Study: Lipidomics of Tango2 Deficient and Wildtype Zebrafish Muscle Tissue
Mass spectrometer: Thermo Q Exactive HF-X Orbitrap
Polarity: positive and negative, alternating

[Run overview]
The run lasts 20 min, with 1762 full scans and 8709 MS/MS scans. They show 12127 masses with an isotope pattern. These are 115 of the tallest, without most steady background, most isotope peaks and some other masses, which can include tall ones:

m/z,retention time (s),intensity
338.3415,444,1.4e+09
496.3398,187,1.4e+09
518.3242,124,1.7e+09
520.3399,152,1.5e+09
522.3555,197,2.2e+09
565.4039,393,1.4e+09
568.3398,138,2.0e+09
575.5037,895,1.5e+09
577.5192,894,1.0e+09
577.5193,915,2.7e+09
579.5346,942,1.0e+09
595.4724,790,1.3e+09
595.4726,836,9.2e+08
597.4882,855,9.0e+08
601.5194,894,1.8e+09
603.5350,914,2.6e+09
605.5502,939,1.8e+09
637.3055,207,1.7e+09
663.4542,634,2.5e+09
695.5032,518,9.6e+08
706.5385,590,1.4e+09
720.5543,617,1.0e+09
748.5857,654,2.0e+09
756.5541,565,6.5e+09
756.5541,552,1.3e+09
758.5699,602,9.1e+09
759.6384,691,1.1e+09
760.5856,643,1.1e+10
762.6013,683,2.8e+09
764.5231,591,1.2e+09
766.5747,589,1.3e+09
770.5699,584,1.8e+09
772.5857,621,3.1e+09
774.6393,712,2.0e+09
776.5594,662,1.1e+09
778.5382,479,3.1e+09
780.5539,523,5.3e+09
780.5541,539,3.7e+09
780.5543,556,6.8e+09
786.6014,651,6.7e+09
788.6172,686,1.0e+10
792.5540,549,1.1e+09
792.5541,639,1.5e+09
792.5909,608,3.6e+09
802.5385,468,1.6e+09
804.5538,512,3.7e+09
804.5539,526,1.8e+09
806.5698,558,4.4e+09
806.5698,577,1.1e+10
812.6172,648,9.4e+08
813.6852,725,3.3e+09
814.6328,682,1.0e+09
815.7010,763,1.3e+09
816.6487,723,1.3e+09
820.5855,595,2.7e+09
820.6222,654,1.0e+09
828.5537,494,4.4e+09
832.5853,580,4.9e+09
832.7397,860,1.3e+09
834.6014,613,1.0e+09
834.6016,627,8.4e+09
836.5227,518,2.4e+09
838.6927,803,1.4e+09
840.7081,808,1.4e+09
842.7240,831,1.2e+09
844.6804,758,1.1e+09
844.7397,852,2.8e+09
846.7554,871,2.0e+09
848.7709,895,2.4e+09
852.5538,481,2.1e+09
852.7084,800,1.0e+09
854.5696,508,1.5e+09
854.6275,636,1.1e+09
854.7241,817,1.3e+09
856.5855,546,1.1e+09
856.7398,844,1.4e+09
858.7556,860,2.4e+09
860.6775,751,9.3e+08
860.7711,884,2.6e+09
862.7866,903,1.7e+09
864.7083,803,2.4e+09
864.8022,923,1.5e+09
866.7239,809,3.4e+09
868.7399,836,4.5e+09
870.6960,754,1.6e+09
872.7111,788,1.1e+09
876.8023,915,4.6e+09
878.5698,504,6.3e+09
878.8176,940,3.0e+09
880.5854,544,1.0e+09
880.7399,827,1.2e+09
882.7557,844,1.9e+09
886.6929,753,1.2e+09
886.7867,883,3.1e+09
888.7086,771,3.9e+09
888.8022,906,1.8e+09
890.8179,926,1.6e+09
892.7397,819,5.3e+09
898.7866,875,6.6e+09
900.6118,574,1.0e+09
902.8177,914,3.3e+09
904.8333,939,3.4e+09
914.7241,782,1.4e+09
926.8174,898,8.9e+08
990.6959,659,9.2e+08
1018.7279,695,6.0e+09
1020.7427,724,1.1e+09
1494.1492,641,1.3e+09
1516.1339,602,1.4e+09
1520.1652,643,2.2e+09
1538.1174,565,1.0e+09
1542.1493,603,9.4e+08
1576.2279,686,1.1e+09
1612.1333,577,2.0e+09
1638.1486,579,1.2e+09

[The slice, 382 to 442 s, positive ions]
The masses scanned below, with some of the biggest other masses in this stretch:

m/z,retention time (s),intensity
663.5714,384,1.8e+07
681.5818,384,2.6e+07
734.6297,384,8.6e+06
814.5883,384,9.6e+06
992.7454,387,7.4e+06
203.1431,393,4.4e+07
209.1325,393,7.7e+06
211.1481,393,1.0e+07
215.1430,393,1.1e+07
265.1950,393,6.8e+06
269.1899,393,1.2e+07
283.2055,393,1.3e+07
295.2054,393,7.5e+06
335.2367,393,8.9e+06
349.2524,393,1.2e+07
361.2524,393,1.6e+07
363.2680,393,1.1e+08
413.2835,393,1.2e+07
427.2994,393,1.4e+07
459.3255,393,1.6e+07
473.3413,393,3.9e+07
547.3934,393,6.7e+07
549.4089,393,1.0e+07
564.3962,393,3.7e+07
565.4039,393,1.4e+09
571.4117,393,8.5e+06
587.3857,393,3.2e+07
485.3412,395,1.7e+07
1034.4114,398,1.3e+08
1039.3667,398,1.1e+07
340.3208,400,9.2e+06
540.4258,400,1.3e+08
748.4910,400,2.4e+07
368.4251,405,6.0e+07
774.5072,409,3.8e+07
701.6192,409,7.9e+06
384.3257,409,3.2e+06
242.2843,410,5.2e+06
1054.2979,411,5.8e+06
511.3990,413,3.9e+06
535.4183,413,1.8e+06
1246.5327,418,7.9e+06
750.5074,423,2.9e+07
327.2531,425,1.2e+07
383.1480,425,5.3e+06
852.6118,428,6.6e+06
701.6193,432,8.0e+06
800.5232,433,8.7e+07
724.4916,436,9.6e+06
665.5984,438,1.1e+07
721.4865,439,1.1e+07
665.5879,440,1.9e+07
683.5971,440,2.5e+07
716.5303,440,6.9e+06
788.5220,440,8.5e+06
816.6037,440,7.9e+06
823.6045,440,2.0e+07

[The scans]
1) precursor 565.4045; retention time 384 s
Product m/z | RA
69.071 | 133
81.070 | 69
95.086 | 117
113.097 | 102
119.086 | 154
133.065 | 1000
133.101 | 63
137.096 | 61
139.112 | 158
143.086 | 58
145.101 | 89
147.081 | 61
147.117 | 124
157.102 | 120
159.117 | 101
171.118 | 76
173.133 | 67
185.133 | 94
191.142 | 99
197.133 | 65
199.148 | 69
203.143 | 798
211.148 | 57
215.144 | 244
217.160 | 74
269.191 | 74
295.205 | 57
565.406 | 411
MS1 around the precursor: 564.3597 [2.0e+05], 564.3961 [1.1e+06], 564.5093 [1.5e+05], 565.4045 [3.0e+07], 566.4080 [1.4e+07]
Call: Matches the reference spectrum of Canthaxanthin (Euglenanone). Formula C40H52O2, ion [M+H]+, structure CC(C=CC=C(C)C=CC1=C(C)C(=O)CCC1(C)C)=CC=CC=C(C)C=CC=C(C)C=CC1=C(C)C(=O)CCC1(C)C. Belongs to Lipids and lipid-like molecules > Prenol lipids.
Peaks: 69.071 = C5H9+; 81.070 = C6H9+; 95.086 = C7H11+; 113.097 = C7H13O+; 119.086 = C9H11+; 133.065 = C9H9O+; 133.101 = C10H13+; 137.096 = C9H13O+ from *C1=C(C)C(=O)CCC1(C)C; 139.112 = C9H15O+ from *C1=C(C)C(=O)CCC1(C)C; 143.086 = C11H11+; 145.101 = C11H13+; 147.081 = C10H11O+; 147.117 = C11H15+; 157.102 = C12H13+; 159.117 = C12H15+; 171.118 = C13H15+; 173.133 = C13H17+; 185.133 = C14H17+; 197.133 = C15H17+; 199.148 = C15H19+; 203.143 = C14H19O+ from *C=C(C)C=CC1=C(C)C(=O)CCC1(C)C; 211.148 = C16H19+; 215.144 = C15H19O+; 565.406 = precursor

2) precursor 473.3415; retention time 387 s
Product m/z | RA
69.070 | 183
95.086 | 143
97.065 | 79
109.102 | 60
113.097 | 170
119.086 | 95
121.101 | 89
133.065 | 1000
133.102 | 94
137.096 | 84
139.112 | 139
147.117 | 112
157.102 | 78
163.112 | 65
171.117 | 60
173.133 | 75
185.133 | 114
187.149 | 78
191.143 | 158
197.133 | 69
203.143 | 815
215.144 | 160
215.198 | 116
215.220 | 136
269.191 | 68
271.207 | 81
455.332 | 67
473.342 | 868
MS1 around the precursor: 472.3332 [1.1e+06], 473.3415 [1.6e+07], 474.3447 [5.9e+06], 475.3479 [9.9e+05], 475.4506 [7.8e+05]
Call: Best ion formula, uncertain: C33H45O2+. (p = 0.59).
Peaks: 69.070 = C5H9+; 95.086 = C7H11+; 97.065 = C6H9O+; 109.102 = C8H13+; 113.097 = C7H13O+; 119.086 = C9H11+; 121.101 = C9H13+; 133.065 = C9H9O+; 133.102 = C10H13+; 137.096 = C9H13O+; 139.112 = C9H15O+; 147.117 = C11H15+; 157.102 = C12H13+; 163.112 = C11H15O+; 171.117 = C13H15+; 173.133 = C13H17+; 185.133 = C14H17+; 187.149 = C14H19+; 191.143 = C13H19O+; 197.133 = C15H17+; 203.143 = C14H19O+; 215.144 = C15H19O+; 269.191 = C19H25O+; 271.207 = C19H27O+; 455.332 = C33H43O+; 473.342 = precursor

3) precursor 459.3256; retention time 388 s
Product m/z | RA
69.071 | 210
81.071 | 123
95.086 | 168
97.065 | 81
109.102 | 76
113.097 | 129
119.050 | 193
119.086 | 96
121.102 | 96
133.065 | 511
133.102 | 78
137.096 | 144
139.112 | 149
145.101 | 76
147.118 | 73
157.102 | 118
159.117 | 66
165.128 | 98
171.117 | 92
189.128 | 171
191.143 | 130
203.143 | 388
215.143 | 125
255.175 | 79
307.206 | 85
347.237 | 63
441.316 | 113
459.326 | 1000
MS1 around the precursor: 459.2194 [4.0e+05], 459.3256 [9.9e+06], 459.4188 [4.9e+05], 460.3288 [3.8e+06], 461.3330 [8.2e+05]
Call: Best ion formula, uncertain: C32H43O2+. (p = 0.68).
Peaks: 69.071 = C5H9+; 81.071 = C6H9+; 95.086 = C7H11+; 97.065 = C6H9O+; 109.102 = C8H13+; 113.097 = C7H13O+; 119.050 = C8H7O+; 119.086 = C9H11+; 121.102 = C9H13+; 133.065 = C9H9O+; 133.102 = C10H13+; 137.096 = C9H13O+; 139.112 = C9H15O+; 145.101 = C11H13+; 147.118 = C11H15+; 157.102 = C12H13+; 159.117 = C12H15+; 165.128 = C11H17O+; 171.117 = C13H15+; 189.128 = C13H17O+; 191.143 = C13H19O+; 203.143 = C14H19O+; 215.143 = C15H19O+; 255.175 = C18H23O+; 307.206 = C22H27O+; 441.316 = C32H41O+; 459.326 = precursor

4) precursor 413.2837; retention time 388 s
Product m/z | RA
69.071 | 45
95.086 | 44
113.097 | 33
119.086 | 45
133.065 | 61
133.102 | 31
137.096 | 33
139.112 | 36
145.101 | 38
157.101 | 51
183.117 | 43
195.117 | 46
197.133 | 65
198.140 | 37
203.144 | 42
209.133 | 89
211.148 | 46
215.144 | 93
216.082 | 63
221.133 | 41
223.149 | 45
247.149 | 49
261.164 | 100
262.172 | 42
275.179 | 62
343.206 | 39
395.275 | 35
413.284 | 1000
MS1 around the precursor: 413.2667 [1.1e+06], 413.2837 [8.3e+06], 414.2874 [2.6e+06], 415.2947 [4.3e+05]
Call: Level 4: C30H37O+.
Peaks: 69.071 = C5H9+; 95.086 = C7H11+; 113.097 = C7H13O+; 119.086 = C9H11+; 133.065 = C9H9O+; 133.102 = C10H13+; 137.096 = C9H13O+; 139.112 = C9H15O+; 145.101 = C11H13+; 157.101 = C12H13+; 183.117 = C14H15+; 195.117 = C15H15+; 197.133 = C15H17+; 198.140 = C15H18+•; 203.144 = C14H19O+; 209.133 = C16H17+; 211.148 = C16H19+; 215.144 = C15H19O+; 221.133 = C17H17+; 223.149 = C17H19+; 247.149 = C19H19+; 261.164 = C20H21+; 262.172 = C20H22+•; 275.179 = C21H23+; 343.206 = C25H27O+; 395.275 = C30H35+; 413.284 = precursor

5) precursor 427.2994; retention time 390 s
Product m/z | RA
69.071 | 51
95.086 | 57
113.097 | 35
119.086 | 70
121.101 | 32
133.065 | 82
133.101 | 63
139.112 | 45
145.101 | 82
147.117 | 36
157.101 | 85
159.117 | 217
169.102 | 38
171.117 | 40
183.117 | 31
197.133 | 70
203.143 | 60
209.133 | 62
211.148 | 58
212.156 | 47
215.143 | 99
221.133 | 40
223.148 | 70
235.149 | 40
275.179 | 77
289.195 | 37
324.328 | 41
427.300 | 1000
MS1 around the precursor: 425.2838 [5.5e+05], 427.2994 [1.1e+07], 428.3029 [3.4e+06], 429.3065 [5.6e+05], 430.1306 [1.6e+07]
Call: The ion is best explained as C31H39O+.
Peaks: 69.071 = C5H9+; 95.086 = C7H11+; 113.097 = C7H13O+; 119.086 = C9H11+; 121.101 = C9H13+; 133.065 = C9H9O+; 133.101 = C10H13+; 139.112 = C9H15O+; 145.101 = C11H13+; 147.117 = C11H15+; 157.101 = C12H13+; 159.117 = C12H15+; 169.102 = C13H13+; 171.117 = C13H15+; 183.117 = C14H15+; 197.133 = C15H17+; 203.143 = C14H19O+; 209.133 = C16H17+; 211.148 = C16H19+; 212.156 = C16H20+•; 215.143 = C15H19O+; 221.133 = C17H17+; 223.148 = C17H19+; 235.149 = C18H19+; 275.179 = C21H23+; 427.300 = precursor

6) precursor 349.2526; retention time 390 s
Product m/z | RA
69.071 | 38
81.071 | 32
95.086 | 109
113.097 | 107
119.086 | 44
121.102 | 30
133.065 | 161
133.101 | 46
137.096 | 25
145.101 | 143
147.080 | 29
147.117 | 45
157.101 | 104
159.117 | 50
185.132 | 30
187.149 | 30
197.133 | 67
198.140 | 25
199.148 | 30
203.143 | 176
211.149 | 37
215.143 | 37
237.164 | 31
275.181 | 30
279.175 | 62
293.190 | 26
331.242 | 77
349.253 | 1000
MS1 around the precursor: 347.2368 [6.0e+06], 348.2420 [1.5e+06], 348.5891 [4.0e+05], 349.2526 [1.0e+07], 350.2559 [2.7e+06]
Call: Best ion formula, uncertain: C25H33O+. (p = 0.69).
Peaks: 69.071 = C5H9+; 81.071 = C6H9+; 95.086 = C7H11+; 113.097 = C7H13O+; 119.086 = C9H11+; 121.102 = C9H13+; 133.065 = C9H9O+; 133.101 = C10H13+; 137.096 = C9H13O+; 145.101 = C11H13+; 147.080 = C10H11O+; 147.117 = C11H15+; 157.101 = C12H13+; 159.117 = C12H15+; 185.132 = C14H17+; 187.149 = C14H19+; 197.133 = C15H17+; 199.148 = C15H19+; 203.143 = C14H19O+; 211.149 = C16H19+; 215.143 = C15H19O+; 275.181 = C21H23+; 279.175 = C20H23O+; 349.253 = precursor

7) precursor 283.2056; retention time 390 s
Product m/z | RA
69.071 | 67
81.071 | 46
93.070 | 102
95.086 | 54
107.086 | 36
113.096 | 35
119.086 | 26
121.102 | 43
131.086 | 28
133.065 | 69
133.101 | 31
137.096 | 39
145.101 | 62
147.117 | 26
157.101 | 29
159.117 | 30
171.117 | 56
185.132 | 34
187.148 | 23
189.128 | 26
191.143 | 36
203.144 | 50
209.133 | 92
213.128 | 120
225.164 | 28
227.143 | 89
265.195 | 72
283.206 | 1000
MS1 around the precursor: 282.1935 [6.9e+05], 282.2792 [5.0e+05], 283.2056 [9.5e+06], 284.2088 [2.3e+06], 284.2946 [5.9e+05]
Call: The ion is C20H27O+. (p = 1.00).
Peaks: 69.071 = C5H9+; 81.071 = C6H9+; 93.070 = C7H9+; 95.086 = C7H11+; 107.086 = C8H11+; 113.096 = C7H13O+; 119.086 = C9H11+; 121.102 = C9H13+; 131.086 = C10H11+; 133.065 = C9H9O+; 133.101 = C10H13+; 137.096 = C9H13O+; 145.101 = C11H13+; 147.117 = C11H15+; 157.101 = C12H13+; 159.117 = C12H15+; 171.117 = C13H15+; 185.132 = C14H17+; 189.128 = C13H17O+; 203.144 = C14H19O+; 209.133 = C16H17+; 213.128 = C15H17O+; 225.164 = C17H21+; 227.143 = C16H19O+; 265.195 = C20H25+; 283.206 = precursor

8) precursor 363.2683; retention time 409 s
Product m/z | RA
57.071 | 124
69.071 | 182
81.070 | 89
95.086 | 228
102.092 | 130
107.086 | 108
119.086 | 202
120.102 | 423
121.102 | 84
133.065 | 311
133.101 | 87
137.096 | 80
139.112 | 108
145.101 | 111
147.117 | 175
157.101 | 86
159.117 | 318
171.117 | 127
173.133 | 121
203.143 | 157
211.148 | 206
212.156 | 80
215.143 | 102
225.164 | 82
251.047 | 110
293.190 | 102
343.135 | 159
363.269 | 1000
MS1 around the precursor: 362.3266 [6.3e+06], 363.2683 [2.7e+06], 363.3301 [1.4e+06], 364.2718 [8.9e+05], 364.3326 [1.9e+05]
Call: C26H35O+; most likely C26H34O as [M+H]+. No structure assigned. (p = 0.79).
Peaks: 57.071 = C4H9+; 69.071 = C5H9+; 81.070 = C6H9+; 95.086 = C7H11+; 107.086 = C8H11+; 119.086 = C9H11+; 121.102 = C9H13+; 133.065 = C9H9O+; 133.101 = C10H13+; 137.096 = C9H13O+; 139.112 = C9H15O+; 145.101 = C11H13+; 147.117 = C11H15+; 157.101 = C12H13+; 159.117 = C12H15+; 171.117 = C13H15+; 173.133 = C13H17+; 203.143 = C14H19O+; 211.148 = C16H19+; 212.156 = C16H20+•; 215.143 = C15H19O+; 225.164 = C17H21+; 293.190 = C21H25O+; 363.269 = precursor
Possible structures (probability): C=CC(C)=CC=CC=C(C)C=CC=C(C)C=CC1=C(C)C(=O)CCC1(C)C as [M+H]+ (in silico), p=0.17; C=CC(C)=CC=CC=C(C)C=CC=C(C)C=CC12OC1(C)CC(O)CC2(C)C as [M+H-H2O]+, p=0.04; not listed, p=0.79

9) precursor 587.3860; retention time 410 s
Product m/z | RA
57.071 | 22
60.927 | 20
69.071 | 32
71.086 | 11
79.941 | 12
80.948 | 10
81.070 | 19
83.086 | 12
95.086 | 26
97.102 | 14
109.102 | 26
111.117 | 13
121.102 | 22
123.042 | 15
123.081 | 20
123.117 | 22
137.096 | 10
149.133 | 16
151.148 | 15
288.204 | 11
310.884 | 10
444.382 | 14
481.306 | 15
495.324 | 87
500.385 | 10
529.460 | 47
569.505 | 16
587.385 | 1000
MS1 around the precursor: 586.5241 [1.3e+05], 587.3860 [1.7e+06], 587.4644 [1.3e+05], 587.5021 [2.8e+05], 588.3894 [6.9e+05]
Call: This mass peaks at the same time as that of scan 1, and the two masses fit one molecule, C40H52O2, as [M+H]+ there and [M+Na]+ here. [M+Na]+ of C40H52O2; best candidate, uncertain: Canthaxanthin (Euglenanone), CC(C=CC=C(C)C=CC1=C(C)C(=O)CCC1(C)C)=CC=CC=C(C)C=CC=C(C)C=CC1=C(C)C(=O)CCC1(C)C. (p = 0.69). Likely class: Prenol lipids. Another ion of the same compound would help confirm this.
Peaks: 57.071 = C4H9+; 69.071 = C5H9+; 71.086 = C5H11+; 81.070 = C6H9+; 83.086 = C6H11+; 95.086 = C7H11+; 97.102 = C7H13+; 109.102 = C8H13+; 111.117 = C8H15+; 121.102 = C9H13+; 123.042 = C5H8NaO2+; 123.081 = C8H11O+; 123.117 = C9H15+; 149.133 = C11H17+; 151.148 = C11H19+; 495.324 = C33H44NaO2+; 587.385 = precursor

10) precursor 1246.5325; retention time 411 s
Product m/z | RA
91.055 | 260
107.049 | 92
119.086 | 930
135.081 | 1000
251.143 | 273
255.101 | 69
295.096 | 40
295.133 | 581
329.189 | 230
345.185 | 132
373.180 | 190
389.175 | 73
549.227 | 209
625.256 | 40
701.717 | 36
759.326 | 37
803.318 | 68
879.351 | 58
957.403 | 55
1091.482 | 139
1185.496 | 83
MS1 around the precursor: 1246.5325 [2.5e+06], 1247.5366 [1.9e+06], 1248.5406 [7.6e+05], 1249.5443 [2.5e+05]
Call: By mass alone: 119.086 C9H11+, 107.049 C7H7O+, 91.055 C7H7+. Commonly read as 91.055 (benzyl or tropylium), though other structures fit.

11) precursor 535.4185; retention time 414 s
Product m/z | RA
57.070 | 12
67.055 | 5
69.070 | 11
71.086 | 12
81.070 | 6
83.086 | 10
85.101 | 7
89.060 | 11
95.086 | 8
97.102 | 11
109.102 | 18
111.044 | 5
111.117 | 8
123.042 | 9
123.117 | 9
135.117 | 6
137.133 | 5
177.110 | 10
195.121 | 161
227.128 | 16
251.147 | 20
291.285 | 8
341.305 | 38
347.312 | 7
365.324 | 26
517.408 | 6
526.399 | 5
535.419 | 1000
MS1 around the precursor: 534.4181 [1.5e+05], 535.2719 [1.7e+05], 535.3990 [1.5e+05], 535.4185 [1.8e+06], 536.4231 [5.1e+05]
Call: By mass alone: 123.117 C9H15+, 111.117 C8H15+, 109.102 C8H13+, 97.102 C7H13+, 95.086 C7H11+, 89.060 C4H9O2+, 83.086 C6H11+, 71.086 C5H11+, 69.070 C5H9+, 57.070 C4H9+.

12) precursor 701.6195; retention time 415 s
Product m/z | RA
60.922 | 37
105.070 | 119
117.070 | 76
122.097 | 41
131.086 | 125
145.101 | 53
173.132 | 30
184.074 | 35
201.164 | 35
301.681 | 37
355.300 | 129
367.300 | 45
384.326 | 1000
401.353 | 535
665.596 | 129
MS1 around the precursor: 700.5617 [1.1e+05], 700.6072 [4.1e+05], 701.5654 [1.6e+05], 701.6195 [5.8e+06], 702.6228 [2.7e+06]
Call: Best ion formula, uncertain: C44H81N2O4+. (p = 0.67). Likely class: Fatty Acyls.
Peaks: 105.070 = C8H9+; 117.070 = C9H9+; 122.097 = C8H12N+; 131.086 = C10H11+; 145.101 = C11H13+; 355.300 = C25H39O+; 367.300 = C26H39O+; 384.326 = C26H42NO+; 401.353 = C26H45N2O+
Possible structures for C44H80N2O4 [M+H]+ (probability): CCCCCCC(O)CCCCCCCCCCC(=O)NCc1cccc(CNC(=O)CCCCCCCCCCC(O)CCCCCC)c1, p=0.43; not listed, p=0.57

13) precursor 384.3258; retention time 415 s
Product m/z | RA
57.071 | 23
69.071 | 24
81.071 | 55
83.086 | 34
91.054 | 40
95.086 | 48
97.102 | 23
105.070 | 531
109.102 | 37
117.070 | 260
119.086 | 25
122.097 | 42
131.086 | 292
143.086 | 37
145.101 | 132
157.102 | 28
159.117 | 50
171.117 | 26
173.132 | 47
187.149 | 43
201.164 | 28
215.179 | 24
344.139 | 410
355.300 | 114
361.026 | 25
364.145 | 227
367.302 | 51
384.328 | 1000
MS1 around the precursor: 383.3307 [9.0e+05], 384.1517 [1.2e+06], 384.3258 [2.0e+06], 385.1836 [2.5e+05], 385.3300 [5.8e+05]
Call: Best ion formula, uncertain: C26H42NO+. (p = 0.76).
Peaks: 57.071 = C4H9+; 69.071 = C5H9+; 81.071 = C6H9+; 83.086 = C6H11+; 91.054 = C7H7+; 95.086 = C7H11+; 97.102 = C7H13+; 105.070 = C8H9+; 109.102 = C8H13+; 117.070 = C9H9+; 119.086 = C9H11+; 122.097 = C8H12N+; 131.086 = C10H11+; 143.086 = C11H11+; 145.101 = C11H13+; 157.102 = C12H13+; 159.117 = C12H15+; 171.117 = C13H15+; 173.132 = C13H17+; 187.149 = C14H19+; 201.164 = C15H21+; 215.179 = C16H23+; 355.300 = C25H39O+; 367.302 = C26H39O+; 384.328 = precursor

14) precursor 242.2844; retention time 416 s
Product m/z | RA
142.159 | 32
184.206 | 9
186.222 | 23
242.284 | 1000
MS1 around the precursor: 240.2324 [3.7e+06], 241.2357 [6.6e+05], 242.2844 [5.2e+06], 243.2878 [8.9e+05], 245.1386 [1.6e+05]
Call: [M]+ of C16H36N; best candidate, uncertain: Tetrabutylammonium, CCCC[N+](CCCC)(CCCC)CCCC. (p = 0.54). Likely class: Organonitrogen compounds.
Peaks: 142.159 = C9H20N+; 184.206 = C12H26N+; 186.222 = C12H28N+; 242.284 = precursor
Possible structures for C16H36N [M]+ (probability): Tetrabutylammonium, CCCC[N+](CCCC)(CCCC)CCCC, p=0.54; not listed, p=0.46

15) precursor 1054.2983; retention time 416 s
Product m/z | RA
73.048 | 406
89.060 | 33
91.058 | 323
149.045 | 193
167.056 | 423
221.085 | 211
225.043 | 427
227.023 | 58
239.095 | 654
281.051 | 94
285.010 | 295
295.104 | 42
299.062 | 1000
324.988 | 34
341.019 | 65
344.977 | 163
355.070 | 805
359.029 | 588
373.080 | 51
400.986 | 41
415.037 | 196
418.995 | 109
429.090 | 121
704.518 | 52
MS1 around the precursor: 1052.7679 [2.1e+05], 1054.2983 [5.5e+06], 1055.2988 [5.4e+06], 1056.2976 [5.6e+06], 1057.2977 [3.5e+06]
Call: Reads as siloxane background ion. (p = 0.95)

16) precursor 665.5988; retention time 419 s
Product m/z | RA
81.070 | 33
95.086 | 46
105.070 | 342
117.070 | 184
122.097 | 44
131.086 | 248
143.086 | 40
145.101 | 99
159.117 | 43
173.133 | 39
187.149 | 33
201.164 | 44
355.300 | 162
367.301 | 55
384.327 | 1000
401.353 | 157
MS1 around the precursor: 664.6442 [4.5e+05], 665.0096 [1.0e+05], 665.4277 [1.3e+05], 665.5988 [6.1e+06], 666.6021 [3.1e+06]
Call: Best ion formula, uncertain: C44H77N2O2+. (p = 0.53).
Peaks: 95.086 = C7H11+; 105.070 = C8H9+; 117.070 = C9H9+; 122.097 = C8H12N+; 131.086 = C10H11+; 143.086 = C11H11+; 145.101 = C11H13+; 159.117 = C12H15+; 201.164 = C15H21+; 355.300 = C25H39O+; 367.301 = C26H39O+; 384.327 = C26H42NO+; 401.353 = C26H45N2O+
Possible structures for C44H76N2O2 [M+H]+ (probability): CCCCCCCCC=CCCCCCCCC(=O)NCc1cccc(CNC(=O)CCCCCCCC=CCCCCCCCC)c1, p=0.10; CCCCCCCCC=CCCCCCCCC(=O)NCc1ccc(CNC(=O)CCCCCCCC=CCCCCCCCC)cc1, p=0.05; not listed, p=0.85

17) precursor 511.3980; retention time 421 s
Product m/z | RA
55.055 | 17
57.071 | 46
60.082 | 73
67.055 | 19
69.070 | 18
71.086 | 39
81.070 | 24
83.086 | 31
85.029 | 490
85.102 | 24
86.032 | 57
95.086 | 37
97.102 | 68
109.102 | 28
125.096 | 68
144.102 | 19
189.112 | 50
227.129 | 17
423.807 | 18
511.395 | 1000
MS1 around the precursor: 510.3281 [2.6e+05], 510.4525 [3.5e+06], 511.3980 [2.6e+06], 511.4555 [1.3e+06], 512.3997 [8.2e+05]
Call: By mass alone: 125.096 C8H13O+, 109.102 C8H13+, 97.102 C7H13+, 95.086 C7H11+, 85.029 C4H5O2+, 83.086 C6H11+, 71.086 C5H11+, 60.082 C3H10N+, 57.071 C4H9+. Commonly read as 85.029 (the acylcarnitine marker), though other structures fit.

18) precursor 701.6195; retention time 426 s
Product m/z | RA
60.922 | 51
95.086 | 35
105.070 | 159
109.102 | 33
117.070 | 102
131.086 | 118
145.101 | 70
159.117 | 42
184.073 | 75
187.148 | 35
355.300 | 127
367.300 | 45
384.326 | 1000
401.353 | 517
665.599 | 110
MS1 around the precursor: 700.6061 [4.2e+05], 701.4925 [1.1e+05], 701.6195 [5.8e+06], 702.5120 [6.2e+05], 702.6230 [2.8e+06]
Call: Best ion formula, uncertain: C44H81N2O4+. (p = 0.67). Likely class: Fatty Acyls.
Peaks: 105.070 = C8H9+; 117.070 = C9H9+; 131.086 = C10H11+; 145.101 = C11H13+; 159.117 = C12H15+; 355.300 = C25H39O+; 367.300 = C26H39O+; 384.326 = C26H42NO+; 401.353 = C26H45N2O+; 665.599 = C44H77N2O2+
Possible structures for C44H80N2O4 [M+H]+ (probability): CCCCCCC(O)CCCCCCCCCCC(=O)NCc1cccc(CNC(=O)CCCCCCCCCCC(O)CCCCCC)c1, p=0.43; not listed, p=0.57

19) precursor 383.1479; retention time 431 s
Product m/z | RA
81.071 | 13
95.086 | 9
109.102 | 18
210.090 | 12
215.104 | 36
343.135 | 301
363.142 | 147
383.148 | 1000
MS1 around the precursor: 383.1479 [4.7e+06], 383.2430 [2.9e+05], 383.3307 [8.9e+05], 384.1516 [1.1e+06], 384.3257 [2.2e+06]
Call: Precursor loses HF to 363.142. By mass alone: 109.102 C8H13+.

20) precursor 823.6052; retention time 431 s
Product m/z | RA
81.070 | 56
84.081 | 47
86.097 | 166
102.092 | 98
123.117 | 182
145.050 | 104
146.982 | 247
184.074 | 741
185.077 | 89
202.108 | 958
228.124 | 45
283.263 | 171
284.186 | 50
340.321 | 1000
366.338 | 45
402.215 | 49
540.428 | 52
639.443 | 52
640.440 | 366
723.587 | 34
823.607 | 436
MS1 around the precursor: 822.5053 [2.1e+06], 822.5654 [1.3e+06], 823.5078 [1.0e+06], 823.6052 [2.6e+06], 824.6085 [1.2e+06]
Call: By mass alone: 123.117 C9H15+, 102.092 C5H12NO+, 86.097 C5H12N+, 81.070 C6H9+.

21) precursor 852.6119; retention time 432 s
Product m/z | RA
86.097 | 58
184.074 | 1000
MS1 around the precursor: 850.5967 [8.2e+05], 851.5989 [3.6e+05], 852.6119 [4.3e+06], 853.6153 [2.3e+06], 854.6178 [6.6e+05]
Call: Probably PC 40:5;O, C48H86NO9P, as [M+H]+. (p = 0.74).
Peaks: 86.097 = C5H12N+; 184.074 = C5H15NO4P+

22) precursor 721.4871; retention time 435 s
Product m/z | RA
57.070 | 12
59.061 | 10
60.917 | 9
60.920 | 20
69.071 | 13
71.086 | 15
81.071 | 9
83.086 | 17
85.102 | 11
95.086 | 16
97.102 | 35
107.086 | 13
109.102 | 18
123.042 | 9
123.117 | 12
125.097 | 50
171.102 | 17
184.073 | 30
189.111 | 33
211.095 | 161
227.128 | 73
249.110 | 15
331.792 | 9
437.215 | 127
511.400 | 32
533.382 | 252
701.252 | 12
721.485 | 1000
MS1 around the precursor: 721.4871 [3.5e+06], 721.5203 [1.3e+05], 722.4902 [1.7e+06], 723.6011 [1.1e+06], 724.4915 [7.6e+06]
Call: Best ion formula, uncertain: C39H70NaO10+. (p = 0.66).
Peaks: 57.070 = C4H9+; 69.071 = C5H9+; 71.086 = C5H11+; 83.086 = C6H11+; 85.102 = C6H13+; 95.086 = C7H11+; 97.102 = C7H13+; 107.086 = C8H11+; 109.102 = C8H13+; 123.117 = C9H15+; 125.097 = C8H13O+; 171.102 = C9H15O3+; 211.095 = C9H16NaO4+; 227.128 = C12H19O4+; 437.215 = C21H34NaO8+; 533.382 = C30H54NaO6+; 721.485 = precursor

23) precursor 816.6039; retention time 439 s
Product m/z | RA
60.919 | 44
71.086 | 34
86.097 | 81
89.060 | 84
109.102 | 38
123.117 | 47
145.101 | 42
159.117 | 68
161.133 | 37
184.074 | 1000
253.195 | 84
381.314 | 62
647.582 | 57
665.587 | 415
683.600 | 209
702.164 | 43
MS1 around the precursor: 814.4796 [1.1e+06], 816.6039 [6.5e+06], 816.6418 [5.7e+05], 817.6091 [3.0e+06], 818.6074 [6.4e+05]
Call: By mass alone: 159.117 C12H15+, 89.060 C4H9O2+, 86.097 C5H12N+.

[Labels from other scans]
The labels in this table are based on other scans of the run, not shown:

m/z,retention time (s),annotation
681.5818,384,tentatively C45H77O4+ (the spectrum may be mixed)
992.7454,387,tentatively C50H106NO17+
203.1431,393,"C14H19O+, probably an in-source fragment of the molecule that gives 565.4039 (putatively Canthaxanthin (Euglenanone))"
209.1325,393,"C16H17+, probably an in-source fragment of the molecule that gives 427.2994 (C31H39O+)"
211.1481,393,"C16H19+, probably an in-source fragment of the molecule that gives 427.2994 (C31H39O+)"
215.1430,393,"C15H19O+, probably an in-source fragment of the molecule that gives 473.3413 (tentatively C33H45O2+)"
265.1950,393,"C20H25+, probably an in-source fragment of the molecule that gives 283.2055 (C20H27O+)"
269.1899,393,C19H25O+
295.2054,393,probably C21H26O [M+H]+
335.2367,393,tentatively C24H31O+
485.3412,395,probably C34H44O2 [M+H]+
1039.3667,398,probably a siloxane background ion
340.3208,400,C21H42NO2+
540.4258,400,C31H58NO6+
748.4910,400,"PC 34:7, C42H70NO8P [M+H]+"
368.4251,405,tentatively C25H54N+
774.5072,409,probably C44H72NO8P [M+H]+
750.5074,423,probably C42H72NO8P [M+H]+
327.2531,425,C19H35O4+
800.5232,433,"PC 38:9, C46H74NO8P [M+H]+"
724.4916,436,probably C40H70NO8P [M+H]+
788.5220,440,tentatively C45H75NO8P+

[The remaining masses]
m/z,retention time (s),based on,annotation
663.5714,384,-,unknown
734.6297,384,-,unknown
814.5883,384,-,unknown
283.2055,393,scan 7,C20H27O+
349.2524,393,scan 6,tentatively C25H33O+
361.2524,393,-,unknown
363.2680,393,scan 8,probably C26H34O [M+H]+
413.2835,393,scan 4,C30H37O+
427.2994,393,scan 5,C31H39O+
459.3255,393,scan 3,tentatively C32H43O2+
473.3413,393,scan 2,tentatively C33H45O2+
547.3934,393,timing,probably [M+H-H2O]+ of the molecule that gives 565.4039 (putatively Canthaxanthin (Euglenanone))
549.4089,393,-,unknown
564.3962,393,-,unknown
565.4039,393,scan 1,"putatively Canthaxanthin (Euglenanone), C40H52O2 [M+H]+"
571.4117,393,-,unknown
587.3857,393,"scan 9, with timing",probably [M+Na]+ of the molecule that gives 565.4039 (putatively Canthaxanthin (Euglenanone))
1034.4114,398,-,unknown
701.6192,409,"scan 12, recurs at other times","tentatively C44H81N2O4+ (perhaps background, or a peak's tail)"
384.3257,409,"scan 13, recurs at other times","tentatively C26H42NO+ (perhaps background, or a peak's tail)"
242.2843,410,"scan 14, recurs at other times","tentatively Tetrabutylammonium, C16H36N [M]+, usually a lab contaminant (perhaps background, or a peak's tail)"
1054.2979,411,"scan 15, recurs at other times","probably a siloxane background ion (perhaps background, or a peak's tail)"
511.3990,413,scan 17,unknown
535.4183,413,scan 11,unknown
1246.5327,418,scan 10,unknown
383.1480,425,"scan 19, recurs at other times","unknown (perhaps background, or a peak's tail)"
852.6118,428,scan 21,"likely PC 40:5;O, C48H86NO9P [M+H]+"
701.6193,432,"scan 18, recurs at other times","tentatively C44H81N2O4+ (perhaps background, or a peak's tail)"
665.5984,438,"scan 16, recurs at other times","tentatively C44H77N2O2+ (perhaps background, or a peak's tail)"
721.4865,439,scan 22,tentatively C39H70NaO10+
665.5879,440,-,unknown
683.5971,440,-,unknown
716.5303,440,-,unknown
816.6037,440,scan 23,unknown
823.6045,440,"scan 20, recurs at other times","unknown (perhaps background, or a peak's tail)"

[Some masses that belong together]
- At 393 s, 4 masses probably come from one molecule, putatively Canthaxanthin (Euglenanone) (C40H52O2): 565.4039 [M+H]+, 587.3857 [M+Na]+, 547.3934 [M+H-H2O]+ and 203.1431 fragment.